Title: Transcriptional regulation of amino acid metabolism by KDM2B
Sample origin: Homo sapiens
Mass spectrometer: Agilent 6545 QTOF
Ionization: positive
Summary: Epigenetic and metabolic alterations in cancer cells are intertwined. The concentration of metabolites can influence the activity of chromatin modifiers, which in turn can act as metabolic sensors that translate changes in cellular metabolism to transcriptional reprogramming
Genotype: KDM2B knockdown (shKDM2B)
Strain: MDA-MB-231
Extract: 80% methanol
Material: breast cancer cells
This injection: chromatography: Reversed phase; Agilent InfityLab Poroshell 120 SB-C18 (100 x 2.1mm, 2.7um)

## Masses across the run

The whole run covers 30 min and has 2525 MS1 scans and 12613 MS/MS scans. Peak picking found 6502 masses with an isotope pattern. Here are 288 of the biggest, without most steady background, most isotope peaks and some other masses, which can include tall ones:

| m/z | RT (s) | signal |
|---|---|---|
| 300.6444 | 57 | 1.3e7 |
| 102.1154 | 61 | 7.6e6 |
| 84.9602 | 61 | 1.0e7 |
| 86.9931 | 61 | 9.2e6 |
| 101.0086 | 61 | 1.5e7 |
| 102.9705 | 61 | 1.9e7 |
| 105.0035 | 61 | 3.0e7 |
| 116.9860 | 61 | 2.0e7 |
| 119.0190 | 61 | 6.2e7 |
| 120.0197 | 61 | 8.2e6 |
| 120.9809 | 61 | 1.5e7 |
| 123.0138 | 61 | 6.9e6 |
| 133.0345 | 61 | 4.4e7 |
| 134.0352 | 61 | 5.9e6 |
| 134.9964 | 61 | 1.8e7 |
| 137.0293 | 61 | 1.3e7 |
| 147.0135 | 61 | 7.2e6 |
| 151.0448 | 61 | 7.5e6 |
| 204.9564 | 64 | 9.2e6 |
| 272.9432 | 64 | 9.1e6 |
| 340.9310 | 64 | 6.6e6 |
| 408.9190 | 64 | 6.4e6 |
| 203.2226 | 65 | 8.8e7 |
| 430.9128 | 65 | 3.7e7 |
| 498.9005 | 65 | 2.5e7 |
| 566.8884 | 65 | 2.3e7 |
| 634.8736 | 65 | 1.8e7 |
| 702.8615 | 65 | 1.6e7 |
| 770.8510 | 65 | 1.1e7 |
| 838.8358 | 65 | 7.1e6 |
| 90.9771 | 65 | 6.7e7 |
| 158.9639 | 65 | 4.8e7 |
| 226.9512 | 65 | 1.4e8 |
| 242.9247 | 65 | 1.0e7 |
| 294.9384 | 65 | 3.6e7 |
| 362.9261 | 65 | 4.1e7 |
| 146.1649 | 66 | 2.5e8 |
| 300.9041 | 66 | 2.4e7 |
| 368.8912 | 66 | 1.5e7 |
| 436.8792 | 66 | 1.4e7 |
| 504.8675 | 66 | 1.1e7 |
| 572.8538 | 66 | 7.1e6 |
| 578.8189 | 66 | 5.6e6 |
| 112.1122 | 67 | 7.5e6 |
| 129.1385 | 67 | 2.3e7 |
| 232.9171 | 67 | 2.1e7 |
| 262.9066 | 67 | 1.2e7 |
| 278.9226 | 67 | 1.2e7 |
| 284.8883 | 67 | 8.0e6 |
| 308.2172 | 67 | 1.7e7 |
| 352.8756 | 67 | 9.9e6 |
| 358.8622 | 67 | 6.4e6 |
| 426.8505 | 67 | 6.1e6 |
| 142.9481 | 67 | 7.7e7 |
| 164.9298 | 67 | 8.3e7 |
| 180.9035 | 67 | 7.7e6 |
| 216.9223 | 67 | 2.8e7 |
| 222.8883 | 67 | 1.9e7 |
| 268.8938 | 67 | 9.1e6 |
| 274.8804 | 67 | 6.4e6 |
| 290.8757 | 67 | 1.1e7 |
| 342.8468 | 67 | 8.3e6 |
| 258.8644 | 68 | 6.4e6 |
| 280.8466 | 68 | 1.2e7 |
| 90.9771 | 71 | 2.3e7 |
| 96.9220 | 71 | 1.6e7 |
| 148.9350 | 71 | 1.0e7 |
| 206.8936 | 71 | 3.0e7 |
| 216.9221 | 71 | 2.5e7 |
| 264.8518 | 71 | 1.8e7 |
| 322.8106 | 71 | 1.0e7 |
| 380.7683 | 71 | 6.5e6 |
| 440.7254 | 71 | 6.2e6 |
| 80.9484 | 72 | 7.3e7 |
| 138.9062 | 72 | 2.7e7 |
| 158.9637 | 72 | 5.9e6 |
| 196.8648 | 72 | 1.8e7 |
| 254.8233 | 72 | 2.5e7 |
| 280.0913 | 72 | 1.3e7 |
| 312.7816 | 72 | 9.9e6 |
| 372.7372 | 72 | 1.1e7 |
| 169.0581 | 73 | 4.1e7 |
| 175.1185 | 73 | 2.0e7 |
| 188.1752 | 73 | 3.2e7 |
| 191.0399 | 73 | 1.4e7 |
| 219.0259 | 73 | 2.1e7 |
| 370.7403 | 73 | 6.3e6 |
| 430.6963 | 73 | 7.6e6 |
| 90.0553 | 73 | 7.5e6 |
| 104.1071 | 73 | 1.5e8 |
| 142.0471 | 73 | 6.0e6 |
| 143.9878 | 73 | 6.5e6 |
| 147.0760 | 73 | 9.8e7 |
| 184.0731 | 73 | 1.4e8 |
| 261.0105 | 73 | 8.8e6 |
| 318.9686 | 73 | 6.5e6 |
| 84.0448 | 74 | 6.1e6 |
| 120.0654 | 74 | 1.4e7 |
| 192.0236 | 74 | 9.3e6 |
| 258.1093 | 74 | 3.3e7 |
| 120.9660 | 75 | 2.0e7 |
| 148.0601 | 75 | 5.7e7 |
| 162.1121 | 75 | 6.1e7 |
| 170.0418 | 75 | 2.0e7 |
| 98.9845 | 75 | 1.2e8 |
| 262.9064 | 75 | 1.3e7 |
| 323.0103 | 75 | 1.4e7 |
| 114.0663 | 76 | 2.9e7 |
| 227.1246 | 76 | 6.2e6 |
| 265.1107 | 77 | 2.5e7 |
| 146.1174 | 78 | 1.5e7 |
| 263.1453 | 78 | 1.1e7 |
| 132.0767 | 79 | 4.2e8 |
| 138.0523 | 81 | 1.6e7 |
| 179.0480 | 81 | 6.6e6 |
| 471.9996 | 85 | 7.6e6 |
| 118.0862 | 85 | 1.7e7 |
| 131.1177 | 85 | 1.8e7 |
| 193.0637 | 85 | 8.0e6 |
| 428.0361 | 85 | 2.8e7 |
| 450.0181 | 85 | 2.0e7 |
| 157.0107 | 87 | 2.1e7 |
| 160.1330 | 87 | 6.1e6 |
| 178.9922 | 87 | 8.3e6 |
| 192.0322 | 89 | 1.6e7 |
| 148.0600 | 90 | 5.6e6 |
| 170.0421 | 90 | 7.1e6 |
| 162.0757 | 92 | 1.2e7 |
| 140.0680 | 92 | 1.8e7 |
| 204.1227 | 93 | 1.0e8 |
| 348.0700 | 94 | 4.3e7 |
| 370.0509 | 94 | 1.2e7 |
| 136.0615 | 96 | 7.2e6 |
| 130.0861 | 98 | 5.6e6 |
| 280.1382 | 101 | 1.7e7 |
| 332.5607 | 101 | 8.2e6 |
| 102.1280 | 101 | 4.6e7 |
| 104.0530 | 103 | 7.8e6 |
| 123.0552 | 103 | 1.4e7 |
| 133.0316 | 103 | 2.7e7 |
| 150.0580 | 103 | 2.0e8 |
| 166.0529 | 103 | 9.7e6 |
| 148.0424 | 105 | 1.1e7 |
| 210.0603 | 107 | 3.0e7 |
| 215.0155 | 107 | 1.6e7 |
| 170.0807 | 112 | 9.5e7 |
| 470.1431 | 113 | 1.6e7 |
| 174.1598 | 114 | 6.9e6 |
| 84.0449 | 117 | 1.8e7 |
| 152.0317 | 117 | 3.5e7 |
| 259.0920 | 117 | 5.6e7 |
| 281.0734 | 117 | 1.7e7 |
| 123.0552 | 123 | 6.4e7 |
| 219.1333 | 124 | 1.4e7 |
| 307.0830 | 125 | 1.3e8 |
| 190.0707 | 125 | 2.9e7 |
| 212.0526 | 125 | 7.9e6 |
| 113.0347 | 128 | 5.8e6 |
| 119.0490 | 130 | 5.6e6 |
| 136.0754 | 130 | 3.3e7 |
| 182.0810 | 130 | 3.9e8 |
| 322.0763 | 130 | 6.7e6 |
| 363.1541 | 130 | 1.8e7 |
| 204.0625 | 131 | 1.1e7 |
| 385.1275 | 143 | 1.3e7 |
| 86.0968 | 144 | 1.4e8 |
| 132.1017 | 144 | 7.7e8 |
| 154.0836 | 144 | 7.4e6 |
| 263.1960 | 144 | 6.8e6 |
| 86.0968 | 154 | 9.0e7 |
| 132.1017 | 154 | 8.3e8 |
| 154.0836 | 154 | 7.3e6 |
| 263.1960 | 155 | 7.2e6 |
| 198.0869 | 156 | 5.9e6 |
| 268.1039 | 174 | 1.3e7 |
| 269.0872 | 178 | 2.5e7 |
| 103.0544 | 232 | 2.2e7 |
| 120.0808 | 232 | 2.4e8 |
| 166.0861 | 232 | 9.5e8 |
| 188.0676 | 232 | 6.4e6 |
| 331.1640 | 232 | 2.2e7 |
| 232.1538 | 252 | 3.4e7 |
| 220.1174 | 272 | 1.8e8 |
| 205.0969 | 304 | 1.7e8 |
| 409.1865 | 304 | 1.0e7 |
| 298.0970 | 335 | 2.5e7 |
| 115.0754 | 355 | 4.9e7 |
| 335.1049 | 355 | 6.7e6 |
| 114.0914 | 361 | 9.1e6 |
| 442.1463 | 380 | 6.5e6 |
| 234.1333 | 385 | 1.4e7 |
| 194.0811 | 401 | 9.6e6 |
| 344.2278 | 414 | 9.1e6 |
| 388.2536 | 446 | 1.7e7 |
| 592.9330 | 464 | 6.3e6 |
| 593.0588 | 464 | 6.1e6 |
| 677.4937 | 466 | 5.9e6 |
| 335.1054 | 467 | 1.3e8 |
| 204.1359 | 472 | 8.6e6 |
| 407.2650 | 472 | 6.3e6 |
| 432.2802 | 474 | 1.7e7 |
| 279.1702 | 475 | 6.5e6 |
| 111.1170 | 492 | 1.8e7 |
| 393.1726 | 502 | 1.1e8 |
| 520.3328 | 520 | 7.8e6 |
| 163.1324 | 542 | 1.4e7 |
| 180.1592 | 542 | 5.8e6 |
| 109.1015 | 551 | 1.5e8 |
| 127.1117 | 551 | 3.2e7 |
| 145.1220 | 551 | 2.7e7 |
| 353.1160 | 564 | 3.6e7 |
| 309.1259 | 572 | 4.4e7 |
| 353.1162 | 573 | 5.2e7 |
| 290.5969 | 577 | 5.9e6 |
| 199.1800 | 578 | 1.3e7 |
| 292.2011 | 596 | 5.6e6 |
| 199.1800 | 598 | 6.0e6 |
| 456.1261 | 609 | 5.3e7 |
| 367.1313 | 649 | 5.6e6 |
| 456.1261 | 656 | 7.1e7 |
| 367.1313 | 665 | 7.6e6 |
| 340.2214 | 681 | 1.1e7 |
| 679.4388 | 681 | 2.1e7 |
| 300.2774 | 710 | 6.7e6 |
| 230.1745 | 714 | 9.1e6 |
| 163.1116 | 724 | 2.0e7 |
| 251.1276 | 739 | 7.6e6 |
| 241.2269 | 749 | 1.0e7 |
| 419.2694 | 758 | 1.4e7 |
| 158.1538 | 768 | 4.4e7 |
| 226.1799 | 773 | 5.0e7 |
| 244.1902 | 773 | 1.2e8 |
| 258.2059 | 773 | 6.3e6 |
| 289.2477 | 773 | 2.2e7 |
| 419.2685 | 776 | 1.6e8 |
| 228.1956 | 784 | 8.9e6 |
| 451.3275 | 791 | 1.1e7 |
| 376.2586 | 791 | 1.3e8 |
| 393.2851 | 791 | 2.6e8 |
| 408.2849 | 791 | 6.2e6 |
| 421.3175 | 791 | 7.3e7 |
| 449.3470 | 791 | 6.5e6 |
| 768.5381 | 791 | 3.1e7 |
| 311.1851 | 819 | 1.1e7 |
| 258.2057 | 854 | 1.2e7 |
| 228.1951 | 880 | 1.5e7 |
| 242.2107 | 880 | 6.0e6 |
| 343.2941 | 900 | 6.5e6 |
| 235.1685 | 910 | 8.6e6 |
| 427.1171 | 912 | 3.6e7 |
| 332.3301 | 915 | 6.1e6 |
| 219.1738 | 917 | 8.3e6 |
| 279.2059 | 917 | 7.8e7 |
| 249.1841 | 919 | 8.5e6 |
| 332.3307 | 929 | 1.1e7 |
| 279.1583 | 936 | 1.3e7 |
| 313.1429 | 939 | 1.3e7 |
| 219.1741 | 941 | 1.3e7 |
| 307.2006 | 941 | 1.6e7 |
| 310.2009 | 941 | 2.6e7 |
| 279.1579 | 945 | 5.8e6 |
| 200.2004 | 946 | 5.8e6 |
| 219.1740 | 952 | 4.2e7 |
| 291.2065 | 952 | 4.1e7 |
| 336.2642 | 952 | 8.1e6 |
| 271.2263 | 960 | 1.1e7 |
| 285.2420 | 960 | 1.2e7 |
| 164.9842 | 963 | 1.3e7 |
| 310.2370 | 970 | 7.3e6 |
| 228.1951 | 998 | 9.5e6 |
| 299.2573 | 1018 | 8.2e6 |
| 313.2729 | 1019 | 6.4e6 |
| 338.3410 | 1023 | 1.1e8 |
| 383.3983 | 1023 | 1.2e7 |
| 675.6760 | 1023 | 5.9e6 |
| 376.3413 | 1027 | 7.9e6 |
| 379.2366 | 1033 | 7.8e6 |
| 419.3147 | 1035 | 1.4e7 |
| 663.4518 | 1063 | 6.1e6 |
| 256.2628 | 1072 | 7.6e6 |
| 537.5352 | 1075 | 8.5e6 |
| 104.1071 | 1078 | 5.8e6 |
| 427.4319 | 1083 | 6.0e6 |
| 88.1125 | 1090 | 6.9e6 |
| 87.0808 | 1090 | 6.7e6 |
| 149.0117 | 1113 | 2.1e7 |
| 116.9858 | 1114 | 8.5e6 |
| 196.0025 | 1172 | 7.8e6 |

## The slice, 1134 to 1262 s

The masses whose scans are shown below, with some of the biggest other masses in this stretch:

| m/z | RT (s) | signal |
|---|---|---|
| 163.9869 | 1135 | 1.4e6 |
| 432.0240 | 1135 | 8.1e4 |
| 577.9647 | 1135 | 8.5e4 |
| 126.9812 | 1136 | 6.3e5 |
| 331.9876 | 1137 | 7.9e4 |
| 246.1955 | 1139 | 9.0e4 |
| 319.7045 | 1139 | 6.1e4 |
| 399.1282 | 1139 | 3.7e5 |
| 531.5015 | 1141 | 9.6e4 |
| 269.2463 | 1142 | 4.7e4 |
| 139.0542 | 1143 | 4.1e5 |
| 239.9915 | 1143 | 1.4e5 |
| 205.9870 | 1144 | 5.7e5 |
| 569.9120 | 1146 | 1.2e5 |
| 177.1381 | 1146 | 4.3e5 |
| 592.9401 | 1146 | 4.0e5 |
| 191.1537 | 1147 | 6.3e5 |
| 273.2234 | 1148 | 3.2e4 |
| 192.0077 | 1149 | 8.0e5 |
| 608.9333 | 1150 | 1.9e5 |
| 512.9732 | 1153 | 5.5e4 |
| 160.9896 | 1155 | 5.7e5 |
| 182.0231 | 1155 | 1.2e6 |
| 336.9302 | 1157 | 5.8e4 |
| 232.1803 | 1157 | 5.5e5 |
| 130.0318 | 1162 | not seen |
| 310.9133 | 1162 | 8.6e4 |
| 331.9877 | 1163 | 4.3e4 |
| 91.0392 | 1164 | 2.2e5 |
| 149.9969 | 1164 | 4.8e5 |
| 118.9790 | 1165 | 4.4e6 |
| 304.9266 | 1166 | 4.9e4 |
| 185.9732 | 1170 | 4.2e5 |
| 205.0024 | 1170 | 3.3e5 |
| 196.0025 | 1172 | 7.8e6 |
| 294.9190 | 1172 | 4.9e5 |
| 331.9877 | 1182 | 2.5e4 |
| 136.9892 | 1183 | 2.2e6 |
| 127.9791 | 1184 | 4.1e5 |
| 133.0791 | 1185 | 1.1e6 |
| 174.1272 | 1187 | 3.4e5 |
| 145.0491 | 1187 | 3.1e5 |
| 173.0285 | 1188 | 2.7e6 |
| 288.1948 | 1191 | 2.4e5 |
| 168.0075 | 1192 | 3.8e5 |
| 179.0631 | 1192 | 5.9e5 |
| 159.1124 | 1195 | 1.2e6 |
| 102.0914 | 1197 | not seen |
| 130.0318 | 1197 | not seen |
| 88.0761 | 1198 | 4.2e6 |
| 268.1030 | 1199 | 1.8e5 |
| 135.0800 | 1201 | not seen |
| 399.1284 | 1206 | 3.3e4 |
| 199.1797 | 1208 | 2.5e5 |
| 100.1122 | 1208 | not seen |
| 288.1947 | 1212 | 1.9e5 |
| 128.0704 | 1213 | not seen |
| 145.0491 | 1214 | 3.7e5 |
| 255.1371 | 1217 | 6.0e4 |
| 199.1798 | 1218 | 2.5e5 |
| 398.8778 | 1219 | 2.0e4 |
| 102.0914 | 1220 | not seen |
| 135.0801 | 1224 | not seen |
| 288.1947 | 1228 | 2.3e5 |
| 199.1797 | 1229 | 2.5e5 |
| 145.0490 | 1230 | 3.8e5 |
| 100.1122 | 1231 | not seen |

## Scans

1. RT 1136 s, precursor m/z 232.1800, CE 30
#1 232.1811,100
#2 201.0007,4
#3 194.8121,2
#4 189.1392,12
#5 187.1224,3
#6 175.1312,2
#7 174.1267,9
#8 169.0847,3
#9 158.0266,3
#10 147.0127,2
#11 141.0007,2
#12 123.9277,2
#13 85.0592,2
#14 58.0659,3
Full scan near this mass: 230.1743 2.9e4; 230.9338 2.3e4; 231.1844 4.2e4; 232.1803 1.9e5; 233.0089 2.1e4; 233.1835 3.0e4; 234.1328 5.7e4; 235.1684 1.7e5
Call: Tentative composition C14H22N3+. A better scan would help confirm this.

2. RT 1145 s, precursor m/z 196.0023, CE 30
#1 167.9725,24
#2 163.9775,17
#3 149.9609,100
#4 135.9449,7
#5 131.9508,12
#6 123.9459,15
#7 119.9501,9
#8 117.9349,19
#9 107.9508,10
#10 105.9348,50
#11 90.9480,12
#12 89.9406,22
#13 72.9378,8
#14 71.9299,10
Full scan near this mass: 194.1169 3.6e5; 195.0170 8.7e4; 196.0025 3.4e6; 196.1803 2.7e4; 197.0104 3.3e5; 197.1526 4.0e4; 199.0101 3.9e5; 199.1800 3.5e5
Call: Reads as inorganic or metal-containing ion.

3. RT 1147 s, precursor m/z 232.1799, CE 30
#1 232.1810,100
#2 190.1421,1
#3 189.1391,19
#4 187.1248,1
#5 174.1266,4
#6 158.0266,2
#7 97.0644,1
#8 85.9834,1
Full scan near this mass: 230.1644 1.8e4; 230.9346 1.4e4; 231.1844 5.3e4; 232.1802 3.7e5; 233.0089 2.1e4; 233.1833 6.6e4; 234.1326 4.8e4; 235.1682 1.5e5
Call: Tentative composition C14H22N3+. This spectrum alone may not be enough to confirm it.
Peak assignments:
  m/z 189.1391 C12H17N2+
  m/z 232.1810 precursor

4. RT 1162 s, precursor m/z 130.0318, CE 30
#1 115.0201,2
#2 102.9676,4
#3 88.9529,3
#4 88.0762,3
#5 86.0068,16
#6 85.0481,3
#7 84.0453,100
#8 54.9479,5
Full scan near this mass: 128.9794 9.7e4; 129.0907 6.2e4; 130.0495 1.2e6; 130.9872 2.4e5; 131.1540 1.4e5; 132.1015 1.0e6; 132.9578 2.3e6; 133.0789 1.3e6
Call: Ion formula C5H8NOS+; adduct and structure open. May be an in-source fragment.
Peak assignments:
  m/z 84.0453 C4H6NO+
  m/z 86.0068 C3H4NS+

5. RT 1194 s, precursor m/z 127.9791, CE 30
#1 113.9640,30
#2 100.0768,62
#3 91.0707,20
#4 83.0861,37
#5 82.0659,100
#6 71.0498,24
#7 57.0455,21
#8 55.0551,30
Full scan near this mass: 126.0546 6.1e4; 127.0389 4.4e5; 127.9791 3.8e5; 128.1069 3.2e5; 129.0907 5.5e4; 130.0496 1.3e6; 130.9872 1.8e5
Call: Reads as iron adduct ion (FeC3H6NO+). A better scan would help confirm this.

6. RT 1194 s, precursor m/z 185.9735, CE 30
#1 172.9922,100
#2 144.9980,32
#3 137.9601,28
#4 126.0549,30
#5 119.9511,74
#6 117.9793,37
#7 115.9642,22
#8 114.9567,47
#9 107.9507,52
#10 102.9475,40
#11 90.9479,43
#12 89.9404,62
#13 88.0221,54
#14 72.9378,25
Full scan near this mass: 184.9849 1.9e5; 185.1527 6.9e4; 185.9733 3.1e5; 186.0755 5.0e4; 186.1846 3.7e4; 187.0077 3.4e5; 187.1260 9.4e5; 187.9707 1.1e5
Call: Reads as inorganic or metal-containing ion.

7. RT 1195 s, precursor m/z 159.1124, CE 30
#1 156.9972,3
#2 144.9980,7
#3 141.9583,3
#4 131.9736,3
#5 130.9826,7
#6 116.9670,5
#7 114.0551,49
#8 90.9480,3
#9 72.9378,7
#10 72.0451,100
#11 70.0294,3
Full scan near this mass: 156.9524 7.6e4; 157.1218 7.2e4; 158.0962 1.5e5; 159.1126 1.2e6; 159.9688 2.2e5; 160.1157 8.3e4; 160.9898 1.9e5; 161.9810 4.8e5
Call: [M+H]+ of C7H14N2O2; a weak lead is N,N-dimethylmorpholine-4-carboxamide, CN(C)C(=O)N1CCOCC1 or something close to it.
Chance of each structure for C7H14N2O2 [M+H]+:
  48% N,N-dimethylmorpholine-4-carboxamide, CN(C)C(=O)N1CCOCC1
  52% other
Peak assignments:
  m/z 72.0451 C3H6NO+
  m/z 114.0551 C5H8NO2+

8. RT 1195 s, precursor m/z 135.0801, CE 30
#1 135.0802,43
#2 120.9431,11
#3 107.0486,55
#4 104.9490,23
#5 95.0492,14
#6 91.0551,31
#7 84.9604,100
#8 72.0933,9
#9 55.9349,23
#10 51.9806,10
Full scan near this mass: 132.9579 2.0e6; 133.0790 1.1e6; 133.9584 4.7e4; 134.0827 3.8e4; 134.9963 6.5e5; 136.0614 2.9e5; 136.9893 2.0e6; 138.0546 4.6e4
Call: Ion formula C9H11O+; adduct and structure open. A better scan would help confirm this. Much of the strong signal is not assigned to this ion.

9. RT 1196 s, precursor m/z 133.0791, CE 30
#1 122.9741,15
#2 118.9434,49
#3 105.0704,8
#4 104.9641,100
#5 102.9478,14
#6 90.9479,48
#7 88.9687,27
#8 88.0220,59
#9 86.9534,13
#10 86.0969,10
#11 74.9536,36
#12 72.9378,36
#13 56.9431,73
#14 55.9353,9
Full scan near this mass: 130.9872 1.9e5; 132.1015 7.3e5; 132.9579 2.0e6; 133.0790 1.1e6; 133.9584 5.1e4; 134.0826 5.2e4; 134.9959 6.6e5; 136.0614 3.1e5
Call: Reads as inorganic or metal-containing ion. The spectrum may be mixed.

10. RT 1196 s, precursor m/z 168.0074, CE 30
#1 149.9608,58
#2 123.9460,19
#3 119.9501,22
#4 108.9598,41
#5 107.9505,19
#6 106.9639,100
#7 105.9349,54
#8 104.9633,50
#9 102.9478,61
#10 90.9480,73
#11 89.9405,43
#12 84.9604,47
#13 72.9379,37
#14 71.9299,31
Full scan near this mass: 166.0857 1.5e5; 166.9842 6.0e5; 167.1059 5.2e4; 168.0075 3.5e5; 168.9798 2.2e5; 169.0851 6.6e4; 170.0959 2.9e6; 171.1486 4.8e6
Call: Reads as inorganic or metal-containing ion.

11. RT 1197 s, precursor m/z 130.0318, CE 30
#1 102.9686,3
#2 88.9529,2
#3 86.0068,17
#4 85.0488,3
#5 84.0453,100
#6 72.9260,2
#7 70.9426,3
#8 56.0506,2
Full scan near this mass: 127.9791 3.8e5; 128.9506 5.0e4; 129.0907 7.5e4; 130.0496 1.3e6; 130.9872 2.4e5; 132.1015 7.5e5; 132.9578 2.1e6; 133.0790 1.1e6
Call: Ion formula C5H8NOS+; adduct and structure open.
Peak assignments:
  m/z 84.0453 C4H6NO+
  m/z 86.0068 C3H4NS+

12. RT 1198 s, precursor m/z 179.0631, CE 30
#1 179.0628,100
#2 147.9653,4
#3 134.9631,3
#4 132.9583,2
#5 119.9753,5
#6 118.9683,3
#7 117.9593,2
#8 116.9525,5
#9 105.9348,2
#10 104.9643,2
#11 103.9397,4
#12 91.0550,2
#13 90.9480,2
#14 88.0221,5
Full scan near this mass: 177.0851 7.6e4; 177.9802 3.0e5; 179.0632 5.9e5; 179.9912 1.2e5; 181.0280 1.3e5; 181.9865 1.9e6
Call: Reads as inorganic or metal-containing ion. A better scan would help confirm this.

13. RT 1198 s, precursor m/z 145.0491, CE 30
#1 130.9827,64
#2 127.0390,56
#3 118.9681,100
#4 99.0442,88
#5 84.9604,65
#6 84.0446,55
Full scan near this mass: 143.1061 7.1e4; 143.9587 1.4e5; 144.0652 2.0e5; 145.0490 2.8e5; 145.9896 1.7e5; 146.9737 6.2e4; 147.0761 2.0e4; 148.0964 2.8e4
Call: Ion formula C6H9O4+; adduct and structure open. Much of the strong signal is not assigned to this ion.

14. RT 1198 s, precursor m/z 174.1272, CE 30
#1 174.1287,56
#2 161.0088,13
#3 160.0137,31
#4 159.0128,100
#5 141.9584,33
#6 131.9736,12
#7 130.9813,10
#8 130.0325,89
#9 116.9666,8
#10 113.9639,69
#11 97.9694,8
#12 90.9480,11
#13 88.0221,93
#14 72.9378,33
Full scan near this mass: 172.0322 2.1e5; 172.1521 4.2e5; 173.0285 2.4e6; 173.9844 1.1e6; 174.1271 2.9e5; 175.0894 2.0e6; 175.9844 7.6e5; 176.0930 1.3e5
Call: Tentative composition C12H16N+. This spectrum alone may not be enough to confirm it. Much of the strong signal is not assigned to this ion. The spectrum may be mixed.

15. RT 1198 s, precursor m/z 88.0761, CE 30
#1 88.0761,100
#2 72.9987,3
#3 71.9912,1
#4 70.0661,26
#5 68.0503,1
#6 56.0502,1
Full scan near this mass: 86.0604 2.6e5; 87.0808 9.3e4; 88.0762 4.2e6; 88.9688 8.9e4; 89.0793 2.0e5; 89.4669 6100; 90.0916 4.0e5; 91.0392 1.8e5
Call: Ion formula C4H10NO+; adduct and structure open.
Chance of each structure:
  28% Diethanolamine, OCCNCCO as [M+H-H2O]+
  5% 1,2-dimethylaziridin-2-ol, CN1CC1(C)O as [M+H]+
  4% 2-(1-Aziridinyl)ethanol, OCCN1CC1 as [M+H]+
  63% other
Peak assignments:
  m/z 56.0502 C3H6N+
  m/z 70.0661 C4H8N+
  m/z 88.0761 precursor

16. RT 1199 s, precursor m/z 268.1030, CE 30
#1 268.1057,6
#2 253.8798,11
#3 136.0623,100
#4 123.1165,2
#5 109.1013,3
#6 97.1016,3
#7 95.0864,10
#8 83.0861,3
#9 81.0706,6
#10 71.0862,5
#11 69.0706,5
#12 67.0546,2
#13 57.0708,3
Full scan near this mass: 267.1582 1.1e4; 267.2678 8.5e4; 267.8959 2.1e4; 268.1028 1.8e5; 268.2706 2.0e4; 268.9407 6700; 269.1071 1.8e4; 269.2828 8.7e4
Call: Tentatively Adenosine, Nc1ncnc2c1ncn2C1OC(CO)C(O)C1O (C10H13N5O4, [M+H]+).
Chance of each structure for C10H13N5O4 [M+H]+:
  54% Adenosine, Nc1ncnc2c1ncn2C1OC(CO)C(O)C1O
  46% other
Peak assignments:
  m/z 69.0706 C5H9+
  m/z 71.0862 C5H11+
  m/z 81.0706 C6H9+
  m/z 95.0864 C7H11+
  m/z 136.0623 C5H6N5+
  m/z 268.1057 precursor

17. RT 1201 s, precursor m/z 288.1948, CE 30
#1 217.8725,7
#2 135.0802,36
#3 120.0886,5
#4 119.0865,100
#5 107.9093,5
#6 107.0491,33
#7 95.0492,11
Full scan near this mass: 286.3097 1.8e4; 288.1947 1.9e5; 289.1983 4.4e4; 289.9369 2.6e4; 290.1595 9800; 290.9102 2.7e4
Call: C18H26NO2+; most likely C18H22O2 as [M+NH4]+. No structure assigned. Class: Benzene and substituted derivatives.
Chance of each structure for C18H22O2 [M+NH4]+:
  10% Dicumyl peroxide, CC(C)(OOC(C)(C)c1ccccc1)c1ccccc1
  90% other
Peak assignments:
  m/z 95.0492 C6H7O+
  m/z 107.0491 C7H7O+
  m/z 119.0865 C9H11+
  m/z 135.0802 C9H11O+

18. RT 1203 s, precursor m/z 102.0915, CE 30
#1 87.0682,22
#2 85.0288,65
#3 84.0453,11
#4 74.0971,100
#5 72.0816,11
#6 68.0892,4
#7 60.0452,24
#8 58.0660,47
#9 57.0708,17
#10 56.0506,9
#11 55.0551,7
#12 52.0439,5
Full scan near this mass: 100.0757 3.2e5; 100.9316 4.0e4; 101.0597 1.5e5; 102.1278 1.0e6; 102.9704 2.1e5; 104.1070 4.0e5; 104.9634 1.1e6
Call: Ion formula C5H12NO+; adduct and structure open.
Peak assignments:
  m/z 55.0551 C4H7+
  m/z 56.0506 C3H6N+
  m/z 57.0708 C4H9+
  m/z 58.0660 C3H8N+
  m/z 60.0452 C2H6NO+
  m/z 72.0816 C4H10N+
  m/z 74.0971 C4H12N+

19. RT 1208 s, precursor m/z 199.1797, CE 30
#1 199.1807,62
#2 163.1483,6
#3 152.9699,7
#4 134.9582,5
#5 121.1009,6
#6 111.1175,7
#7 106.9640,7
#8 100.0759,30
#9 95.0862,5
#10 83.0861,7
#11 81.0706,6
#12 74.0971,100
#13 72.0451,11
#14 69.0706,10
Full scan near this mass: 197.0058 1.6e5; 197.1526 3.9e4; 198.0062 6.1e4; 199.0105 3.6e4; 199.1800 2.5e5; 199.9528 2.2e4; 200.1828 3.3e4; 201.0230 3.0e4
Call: C11H23N2O+; most likely C11H22N2O as [M+H]+. No structure assigned. Class: Organic carbonic acids and derivatives.
Chance of each structure for C11H22N2O [M+H]+:
  26% 3-cyclohexyl-1,1-diethylurea, CCN(CC)C(=O)NC1CCCCC1
  74% other
Peak assignments:
  m/z 69.0706 C5H9+
  m/z 72.0451 C3H6NO+
  m/z 74.0971 C4H12N+
  m/z 81.0706 C6H9+
  m/z 83.0861 C6H11+
  m/z 95.0862 C7H11+
  m/z 100.0759 C5H10NO+
  m/z 111.1175 C8H15+
  m/z 121.1009 C9H13+
  m/z 199.1807 precursor

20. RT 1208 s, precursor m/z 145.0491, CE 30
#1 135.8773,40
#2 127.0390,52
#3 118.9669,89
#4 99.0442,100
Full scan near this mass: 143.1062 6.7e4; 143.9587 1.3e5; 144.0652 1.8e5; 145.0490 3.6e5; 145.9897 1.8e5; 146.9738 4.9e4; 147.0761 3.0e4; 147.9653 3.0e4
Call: Ion formula C6H9O4+; adduct and structure open.
Peak assignments:
  m/z 99.0442 C5H7O2+
  m/z 127.0390 C6H7O3+

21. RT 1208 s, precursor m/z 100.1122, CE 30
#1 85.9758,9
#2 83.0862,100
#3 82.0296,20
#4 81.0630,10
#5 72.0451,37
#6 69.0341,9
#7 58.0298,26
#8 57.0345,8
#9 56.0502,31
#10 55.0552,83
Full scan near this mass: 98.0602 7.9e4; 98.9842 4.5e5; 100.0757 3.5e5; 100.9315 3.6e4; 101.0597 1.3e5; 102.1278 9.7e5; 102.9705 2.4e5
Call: C6H14N+; most likely C6H13N as [M+H]+. No structure assigned.
Chance of each structure for C6H13N [M+H]+:
  43% Cyclohexylamine, NC1CCCCC1
  57% other
Peak assignments:
  m/z 55.0552 C4H7+
  m/z 56.0502 C3H6N+
  m/z 83.0862 C6H11+

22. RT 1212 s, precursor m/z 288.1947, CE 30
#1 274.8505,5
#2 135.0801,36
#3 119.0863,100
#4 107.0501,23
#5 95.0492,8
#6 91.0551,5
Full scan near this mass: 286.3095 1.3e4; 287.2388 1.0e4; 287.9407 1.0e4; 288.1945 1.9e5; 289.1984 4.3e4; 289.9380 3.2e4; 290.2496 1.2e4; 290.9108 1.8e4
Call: C18H26NO2+; most likely C18H22O2 as [M+NH4]+. No structure assigned. Class: Benzene and substituted derivatives.
Chance of each structure for C18H22O2 [M+NH4]+:
  10% Dicumyl peroxide, CC(C)(OOC(C)(C)c1ccccc1)c1ccccc1
  90% other
Peak assignments:
  m/z 91.0551 C7H7+
  m/z 95.0492 C6H7O+
  m/z 107.0501 C7H7O+
  m/z 119.0863 C9H11+
  m/z 135.0801 C9H11O+

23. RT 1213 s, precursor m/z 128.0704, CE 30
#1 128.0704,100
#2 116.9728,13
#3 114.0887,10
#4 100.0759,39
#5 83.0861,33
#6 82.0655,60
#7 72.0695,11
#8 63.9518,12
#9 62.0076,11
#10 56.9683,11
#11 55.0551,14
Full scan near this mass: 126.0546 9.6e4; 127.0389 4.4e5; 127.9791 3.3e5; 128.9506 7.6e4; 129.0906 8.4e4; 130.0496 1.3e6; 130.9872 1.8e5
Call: Ion formula C6H10NO2+; adduct and structure open.
Peak assignments:
  m/z 55.0551 C4H7+
  m/z 82.0655 C5H8N+
  m/z 100.0759 C5H10NO+
  m/z 128.0704 precursor

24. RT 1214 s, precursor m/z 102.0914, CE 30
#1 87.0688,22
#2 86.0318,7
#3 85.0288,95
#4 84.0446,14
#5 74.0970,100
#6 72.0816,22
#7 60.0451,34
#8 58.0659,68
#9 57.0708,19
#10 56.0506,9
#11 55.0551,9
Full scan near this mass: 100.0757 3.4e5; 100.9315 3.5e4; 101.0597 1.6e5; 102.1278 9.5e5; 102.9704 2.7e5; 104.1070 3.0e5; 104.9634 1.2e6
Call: Ion formula C5H12NO+; adduct and structure open.
Peak assignments:
  m/z 55.0551 C4H7+
  m/z 56.0506 C3H6N+
  m/z 57.0708 C4H9+
  m/z 58.0659 C3H8N+
  m/z 60.0451 C2H6NO+
  m/z 72.0816 C4H10N+
  m/z 74.0970 C4H12N+

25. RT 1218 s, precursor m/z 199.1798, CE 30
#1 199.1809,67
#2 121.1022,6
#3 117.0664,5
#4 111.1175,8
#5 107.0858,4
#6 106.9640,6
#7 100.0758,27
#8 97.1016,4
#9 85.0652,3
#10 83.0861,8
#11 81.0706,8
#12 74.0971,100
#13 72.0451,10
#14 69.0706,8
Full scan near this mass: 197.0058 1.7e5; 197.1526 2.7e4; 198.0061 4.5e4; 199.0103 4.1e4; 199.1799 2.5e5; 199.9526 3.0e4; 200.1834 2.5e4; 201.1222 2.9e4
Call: C11H23N2O+; most likely C11H22N2O as [M+H]+. No structure assigned. Class: Organic carbonic acids and derivatives.
Chance of each structure for C11H22N2O [M+H]+:
  26% 3-cyclohexyl-1,1-diethylurea, CCN(CC)C(=O)NC1CCCCC1
  74% other
Peak assignments:
  m/z 69.0706 C5H9+
  m/z 72.0451 C3H6NO+
  m/z 74.0971 C4H12N+
  m/z 81.0706 C6H9+
  m/z 83.0861 C6H11+
  m/z 97.1016 C7H13+
  m/z 100.0758 C5H10NO+
  m/z 111.1175 C8H15+
  m/z 121.1022 C9H13+
  m/z 199.1809 precursor

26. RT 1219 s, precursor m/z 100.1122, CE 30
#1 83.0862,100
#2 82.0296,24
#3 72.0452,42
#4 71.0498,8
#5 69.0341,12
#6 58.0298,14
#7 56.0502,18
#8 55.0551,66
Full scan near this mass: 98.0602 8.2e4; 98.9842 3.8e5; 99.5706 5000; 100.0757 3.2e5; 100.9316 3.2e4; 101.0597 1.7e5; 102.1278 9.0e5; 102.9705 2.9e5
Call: C6H14N+; most likely C6H13N as [M+H]+. No structure assigned.
Chance of each structure for C6H13N [M+H]+:
  43% Cyclohexylamine, NC1CCCCC1
  57% other
Peak assignments:
  m/z 55.0551 C4H7+
  m/z 56.0502 C3H6N+
  m/z 83.0862 C6H11+

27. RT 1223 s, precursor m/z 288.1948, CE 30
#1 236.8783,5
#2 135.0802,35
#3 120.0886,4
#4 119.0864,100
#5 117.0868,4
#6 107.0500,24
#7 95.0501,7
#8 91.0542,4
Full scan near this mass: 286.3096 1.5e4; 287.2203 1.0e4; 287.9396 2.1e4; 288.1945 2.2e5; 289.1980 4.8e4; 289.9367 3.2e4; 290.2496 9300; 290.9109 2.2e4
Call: C18H26NO2+; most likely C18H22O2 as [M+NH4]+. No structure assigned. Class: Benzene and substituted derivatives.
Chance of each structure for C18H22O2 [M+NH4]+:
  10% Dicumyl peroxide, CC(C)(OOC(C)(C)c1ccccc1)c1ccccc1
  90% other
Peak assignments:
  m/z 91.0542 C7H7+
  m/z 95.0501 C6H7O+
  m/z 107.0500 C7H7O+
  m/z 119.0864 C9H11+
  m/z 135.0802 C9H11O+

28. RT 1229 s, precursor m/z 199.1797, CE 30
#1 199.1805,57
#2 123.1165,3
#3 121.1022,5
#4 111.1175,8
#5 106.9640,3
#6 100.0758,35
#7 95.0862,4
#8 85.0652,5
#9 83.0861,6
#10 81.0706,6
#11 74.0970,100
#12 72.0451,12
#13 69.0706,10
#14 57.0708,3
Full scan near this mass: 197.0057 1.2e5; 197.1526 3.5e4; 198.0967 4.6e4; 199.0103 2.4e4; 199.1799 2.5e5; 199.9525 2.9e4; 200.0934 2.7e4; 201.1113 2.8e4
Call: C11H23N2O+; most likely C11H22N2O as [M+H]+. No structure assigned. Class: Organic carbonic acids and derivatives.
Chance of each structure for C11H22N2O [M+H]+:
  27% 3-cyclohexyl-1,1-diethylurea, CCN(CC)C(=O)NC1CCCCC1
  73% other
Peak assignments:
  m/z 69.0706 C5H9+
  m/z 72.0451 C3H6NO+
  m/z 74.0970 C4H12N+
  m/z 81.0706 C6H9+
  m/z 83.0861 C6H11+
  m/z 85.0652 C5H9O+
  m/z 95.0862 C7H11+
  m/z 100.0758 C5H10NO+
  m/z 111.1175 C8H15+
  m/z 121.1022 C9H13+
  m/z 199.1805 precursor

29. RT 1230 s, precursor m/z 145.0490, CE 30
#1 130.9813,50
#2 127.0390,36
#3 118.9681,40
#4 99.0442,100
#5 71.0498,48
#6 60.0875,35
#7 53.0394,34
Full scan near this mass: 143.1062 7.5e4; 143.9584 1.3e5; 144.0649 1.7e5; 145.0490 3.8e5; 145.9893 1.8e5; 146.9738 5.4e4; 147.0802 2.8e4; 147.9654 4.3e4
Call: Ion formula C6H9O4+; adduct and structure open. May be an in-source fragment.
Peak assignments:
  m/z 53.0394 C4H5+
  m/z 71.0498 C4H7O+
  m/z 99.0442 C5H7O2+
  m/z 127.0390 C6H7O3+

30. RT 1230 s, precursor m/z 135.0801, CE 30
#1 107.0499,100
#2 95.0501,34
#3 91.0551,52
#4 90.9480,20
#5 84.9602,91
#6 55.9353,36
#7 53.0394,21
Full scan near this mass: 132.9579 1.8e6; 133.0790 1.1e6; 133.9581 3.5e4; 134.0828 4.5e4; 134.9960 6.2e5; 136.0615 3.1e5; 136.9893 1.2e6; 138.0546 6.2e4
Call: Ion formula C9H11O+; adduct and structure open.
Peak assignments:
  m/z 53.0394 C4H5+
  m/z 91.0551 C7H7+
  m/z 95.0501 C6H7O+
  m/z 107.0499 C7H7O+

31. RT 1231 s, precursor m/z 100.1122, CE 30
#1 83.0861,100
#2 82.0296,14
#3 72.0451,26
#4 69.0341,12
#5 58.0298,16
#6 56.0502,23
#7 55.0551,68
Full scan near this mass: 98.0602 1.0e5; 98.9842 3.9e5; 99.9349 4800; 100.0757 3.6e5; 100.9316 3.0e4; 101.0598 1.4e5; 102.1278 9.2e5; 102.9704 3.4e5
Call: C6H14N+; most likely C6H13N as [M+H]+. No structure assigned.
Chance of each structure for C6H13N [M+H]+:
  43% Cyclohexylamine, NC1CCCCC1
  57% other
Peak assignments:
  m/z 55.0551 C4H7+
  m/z 56.0502 C3H6N+
  m/z 83.0861 C6H11+

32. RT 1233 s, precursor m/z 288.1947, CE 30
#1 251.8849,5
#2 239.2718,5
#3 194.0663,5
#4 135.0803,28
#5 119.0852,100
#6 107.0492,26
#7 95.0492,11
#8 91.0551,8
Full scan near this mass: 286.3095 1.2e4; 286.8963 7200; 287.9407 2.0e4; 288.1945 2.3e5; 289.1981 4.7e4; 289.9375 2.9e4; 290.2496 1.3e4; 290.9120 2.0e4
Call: C18H26NO2+; most likely C18H22O2 as [M+NH4]+. No structure assigned.
Chance of each structure for C18H22O2 [M+NH4]+:
  10% Dicumyl peroxide, CC(C)(OOC(C)(C)c1ccccc1)c1ccccc1
  90% other
Peak assignments:
  m/z 91.0551 C7H7+
  m/z 95.0492 C6H7O+
  m/z 107.0492 C7H7O+
  m/z 119.0852 C9H11+
  m/z 135.0803 C9H11O+

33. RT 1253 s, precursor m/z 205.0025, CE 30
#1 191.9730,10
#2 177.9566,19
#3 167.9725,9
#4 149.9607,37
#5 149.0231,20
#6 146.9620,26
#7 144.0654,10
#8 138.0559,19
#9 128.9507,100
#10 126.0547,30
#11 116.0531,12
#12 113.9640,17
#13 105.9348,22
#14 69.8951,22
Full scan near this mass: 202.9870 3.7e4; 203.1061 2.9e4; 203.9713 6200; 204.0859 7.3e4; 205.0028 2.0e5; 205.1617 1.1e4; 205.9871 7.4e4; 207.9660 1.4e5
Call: Reads as inorganic or metal-containing ion.

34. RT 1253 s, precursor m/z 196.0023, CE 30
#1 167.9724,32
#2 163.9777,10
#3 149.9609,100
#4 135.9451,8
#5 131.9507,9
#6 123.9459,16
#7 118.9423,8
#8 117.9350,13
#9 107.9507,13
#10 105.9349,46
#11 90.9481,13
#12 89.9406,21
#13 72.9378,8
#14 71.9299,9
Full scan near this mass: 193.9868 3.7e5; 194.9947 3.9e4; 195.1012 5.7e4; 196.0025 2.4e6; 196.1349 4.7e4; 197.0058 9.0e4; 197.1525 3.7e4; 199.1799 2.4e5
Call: Reads as inorganic or metal-containing ion.

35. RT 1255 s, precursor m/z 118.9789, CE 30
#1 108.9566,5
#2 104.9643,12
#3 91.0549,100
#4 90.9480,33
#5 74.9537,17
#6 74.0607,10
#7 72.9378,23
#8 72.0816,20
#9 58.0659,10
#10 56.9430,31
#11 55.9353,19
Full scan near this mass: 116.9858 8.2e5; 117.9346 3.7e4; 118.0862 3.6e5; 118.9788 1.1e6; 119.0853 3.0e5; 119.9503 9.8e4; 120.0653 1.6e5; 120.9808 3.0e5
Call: Reads as inorganic or metal-containing ion.

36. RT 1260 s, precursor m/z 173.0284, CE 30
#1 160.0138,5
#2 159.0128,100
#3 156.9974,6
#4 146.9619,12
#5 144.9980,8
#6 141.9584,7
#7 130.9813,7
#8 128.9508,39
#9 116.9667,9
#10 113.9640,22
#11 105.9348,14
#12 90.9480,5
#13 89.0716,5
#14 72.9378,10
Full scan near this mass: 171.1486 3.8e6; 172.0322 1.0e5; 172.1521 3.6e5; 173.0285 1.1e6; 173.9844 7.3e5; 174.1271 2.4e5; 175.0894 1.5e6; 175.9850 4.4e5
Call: Reads as inorganic or metal-containing ion.

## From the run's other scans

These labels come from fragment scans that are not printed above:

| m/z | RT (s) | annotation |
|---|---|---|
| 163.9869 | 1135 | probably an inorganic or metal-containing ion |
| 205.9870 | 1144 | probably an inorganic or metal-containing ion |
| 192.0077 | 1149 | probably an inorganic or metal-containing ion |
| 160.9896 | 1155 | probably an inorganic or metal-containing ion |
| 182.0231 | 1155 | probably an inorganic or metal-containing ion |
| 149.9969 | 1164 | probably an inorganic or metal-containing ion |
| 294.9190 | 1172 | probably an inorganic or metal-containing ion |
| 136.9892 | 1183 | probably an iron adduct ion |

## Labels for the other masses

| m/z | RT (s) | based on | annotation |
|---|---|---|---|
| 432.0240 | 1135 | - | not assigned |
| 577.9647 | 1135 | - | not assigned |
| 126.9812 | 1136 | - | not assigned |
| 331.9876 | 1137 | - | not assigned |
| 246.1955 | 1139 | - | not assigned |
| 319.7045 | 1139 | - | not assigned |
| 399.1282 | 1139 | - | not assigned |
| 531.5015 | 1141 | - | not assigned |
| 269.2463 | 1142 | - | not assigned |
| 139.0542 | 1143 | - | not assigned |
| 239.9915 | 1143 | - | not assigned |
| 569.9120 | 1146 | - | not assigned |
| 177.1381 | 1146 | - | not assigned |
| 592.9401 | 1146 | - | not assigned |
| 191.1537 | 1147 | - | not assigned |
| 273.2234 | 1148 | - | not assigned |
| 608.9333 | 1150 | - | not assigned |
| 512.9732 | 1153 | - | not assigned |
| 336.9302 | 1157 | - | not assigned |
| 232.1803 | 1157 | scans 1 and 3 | tentatively C14H22N3+ |
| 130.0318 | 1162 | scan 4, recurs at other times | C5H8NOS+ (not in the survey scan, so doubtful) (perhaps background, or a peak's tail) |
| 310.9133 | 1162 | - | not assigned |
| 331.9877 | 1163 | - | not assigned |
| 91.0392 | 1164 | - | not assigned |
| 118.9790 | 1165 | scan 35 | probably an inorganic or metal-containing ion |
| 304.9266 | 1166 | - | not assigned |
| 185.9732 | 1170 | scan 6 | probably an inorganic or metal-containing ion |
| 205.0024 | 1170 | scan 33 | probably an inorganic or metal-containing ion |
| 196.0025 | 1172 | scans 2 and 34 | probably an inorganic or metal-containing ion |
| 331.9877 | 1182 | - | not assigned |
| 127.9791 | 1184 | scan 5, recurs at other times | probably an iron adduct ion (perhaps background, or a peak's tail) |
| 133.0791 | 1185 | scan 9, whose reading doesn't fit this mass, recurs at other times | not assigned (perhaps background, or a peak's tail) |
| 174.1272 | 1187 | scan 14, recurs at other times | tentatively C12H16N+ (the spectrum may be mixed) (perhaps background, or a peak's tail) |
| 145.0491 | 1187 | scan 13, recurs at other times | probably C6H9O4+ (the spectrum may be mixed) (perhaps background, or a peak's tail) |
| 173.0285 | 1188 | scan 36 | probably an inorganic or metal-containing ion |
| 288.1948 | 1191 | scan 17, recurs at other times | probably C18H22O2 [M+NH4]+ (perhaps background, or a peak's tail) |
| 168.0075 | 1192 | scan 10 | probably an inorganic or metal-containing ion |
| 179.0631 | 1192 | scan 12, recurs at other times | probably an inorganic or metal-containing ion (perhaps background, or a peak's tail) |
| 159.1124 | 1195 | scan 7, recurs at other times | tentatively N,N-dimethylmorpholine-4-carboxamide or an isomer, C7H14N2O2 [M+H]+ (perhaps background, or a peak's tail) |
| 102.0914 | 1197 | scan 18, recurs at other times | C5H12NO+ (not in the survey scan, so doubtful) (perhaps background, or a peak's tail) |
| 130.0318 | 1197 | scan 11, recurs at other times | C5H8NOS+ (not in the survey scan, so doubtful) (perhaps background, or a peak's tail) |
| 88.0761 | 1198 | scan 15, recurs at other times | C4H10NO+ (perhaps background, or a peak's tail) |
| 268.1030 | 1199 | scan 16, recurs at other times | tentatively Adenosine, C10H13N5O4 [M+H]+ (perhaps background, or a peak's tail) |
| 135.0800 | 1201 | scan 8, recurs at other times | probably C9H11O+ (the spectrum may be mixed) (not in the survey scan, so doubtful) (perhaps background, or a peak's tail) |
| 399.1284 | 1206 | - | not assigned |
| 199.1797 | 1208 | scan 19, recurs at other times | probably C11H22N2O [M+H]+ (perhaps background, or a peak's tail) |
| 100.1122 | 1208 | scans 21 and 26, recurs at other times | probably C6H13N [M+H]+ (not in the survey scan, so doubtful) (perhaps background, or a peak's tail) |
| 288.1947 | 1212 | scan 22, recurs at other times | probably C18H22O2 [M+NH4]+ (perhaps background, or a peak's tail) |
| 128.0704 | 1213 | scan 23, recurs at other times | C6H10NO2+ (not in the survey scan, so doubtful) (perhaps background, or a peak's tail) |
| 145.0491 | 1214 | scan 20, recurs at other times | C6H9O4+ (perhaps background, or a peak's tail) |
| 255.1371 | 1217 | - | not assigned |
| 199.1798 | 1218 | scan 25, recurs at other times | probably C11H22N2O [M+H]+ (perhaps background, or a peak's tail) |
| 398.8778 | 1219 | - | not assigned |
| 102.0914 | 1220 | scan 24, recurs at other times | C5H12NO+ (not in the survey scan, so doubtful) (perhaps background, or a peak's tail) |
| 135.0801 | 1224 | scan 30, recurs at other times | C9H11O+ (not in the survey scan, so doubtful) (perhaps background, or a peak's tail) |
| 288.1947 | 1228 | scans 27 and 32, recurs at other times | probably C18H22O2 [M+NH4]+ (perhaps background, or a peak's tail) |
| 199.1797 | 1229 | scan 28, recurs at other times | probably C11H22N2O [M+H]+ (perhaps background, or a peak's tail) |
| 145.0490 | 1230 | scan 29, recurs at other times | C6H9O4+ (perhaps background, or a peak's tail) |
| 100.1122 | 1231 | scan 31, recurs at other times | probably C6H13N [M+H]+ (not in the survey scan, so doubtful) (perhaps background, or a peak's tail) |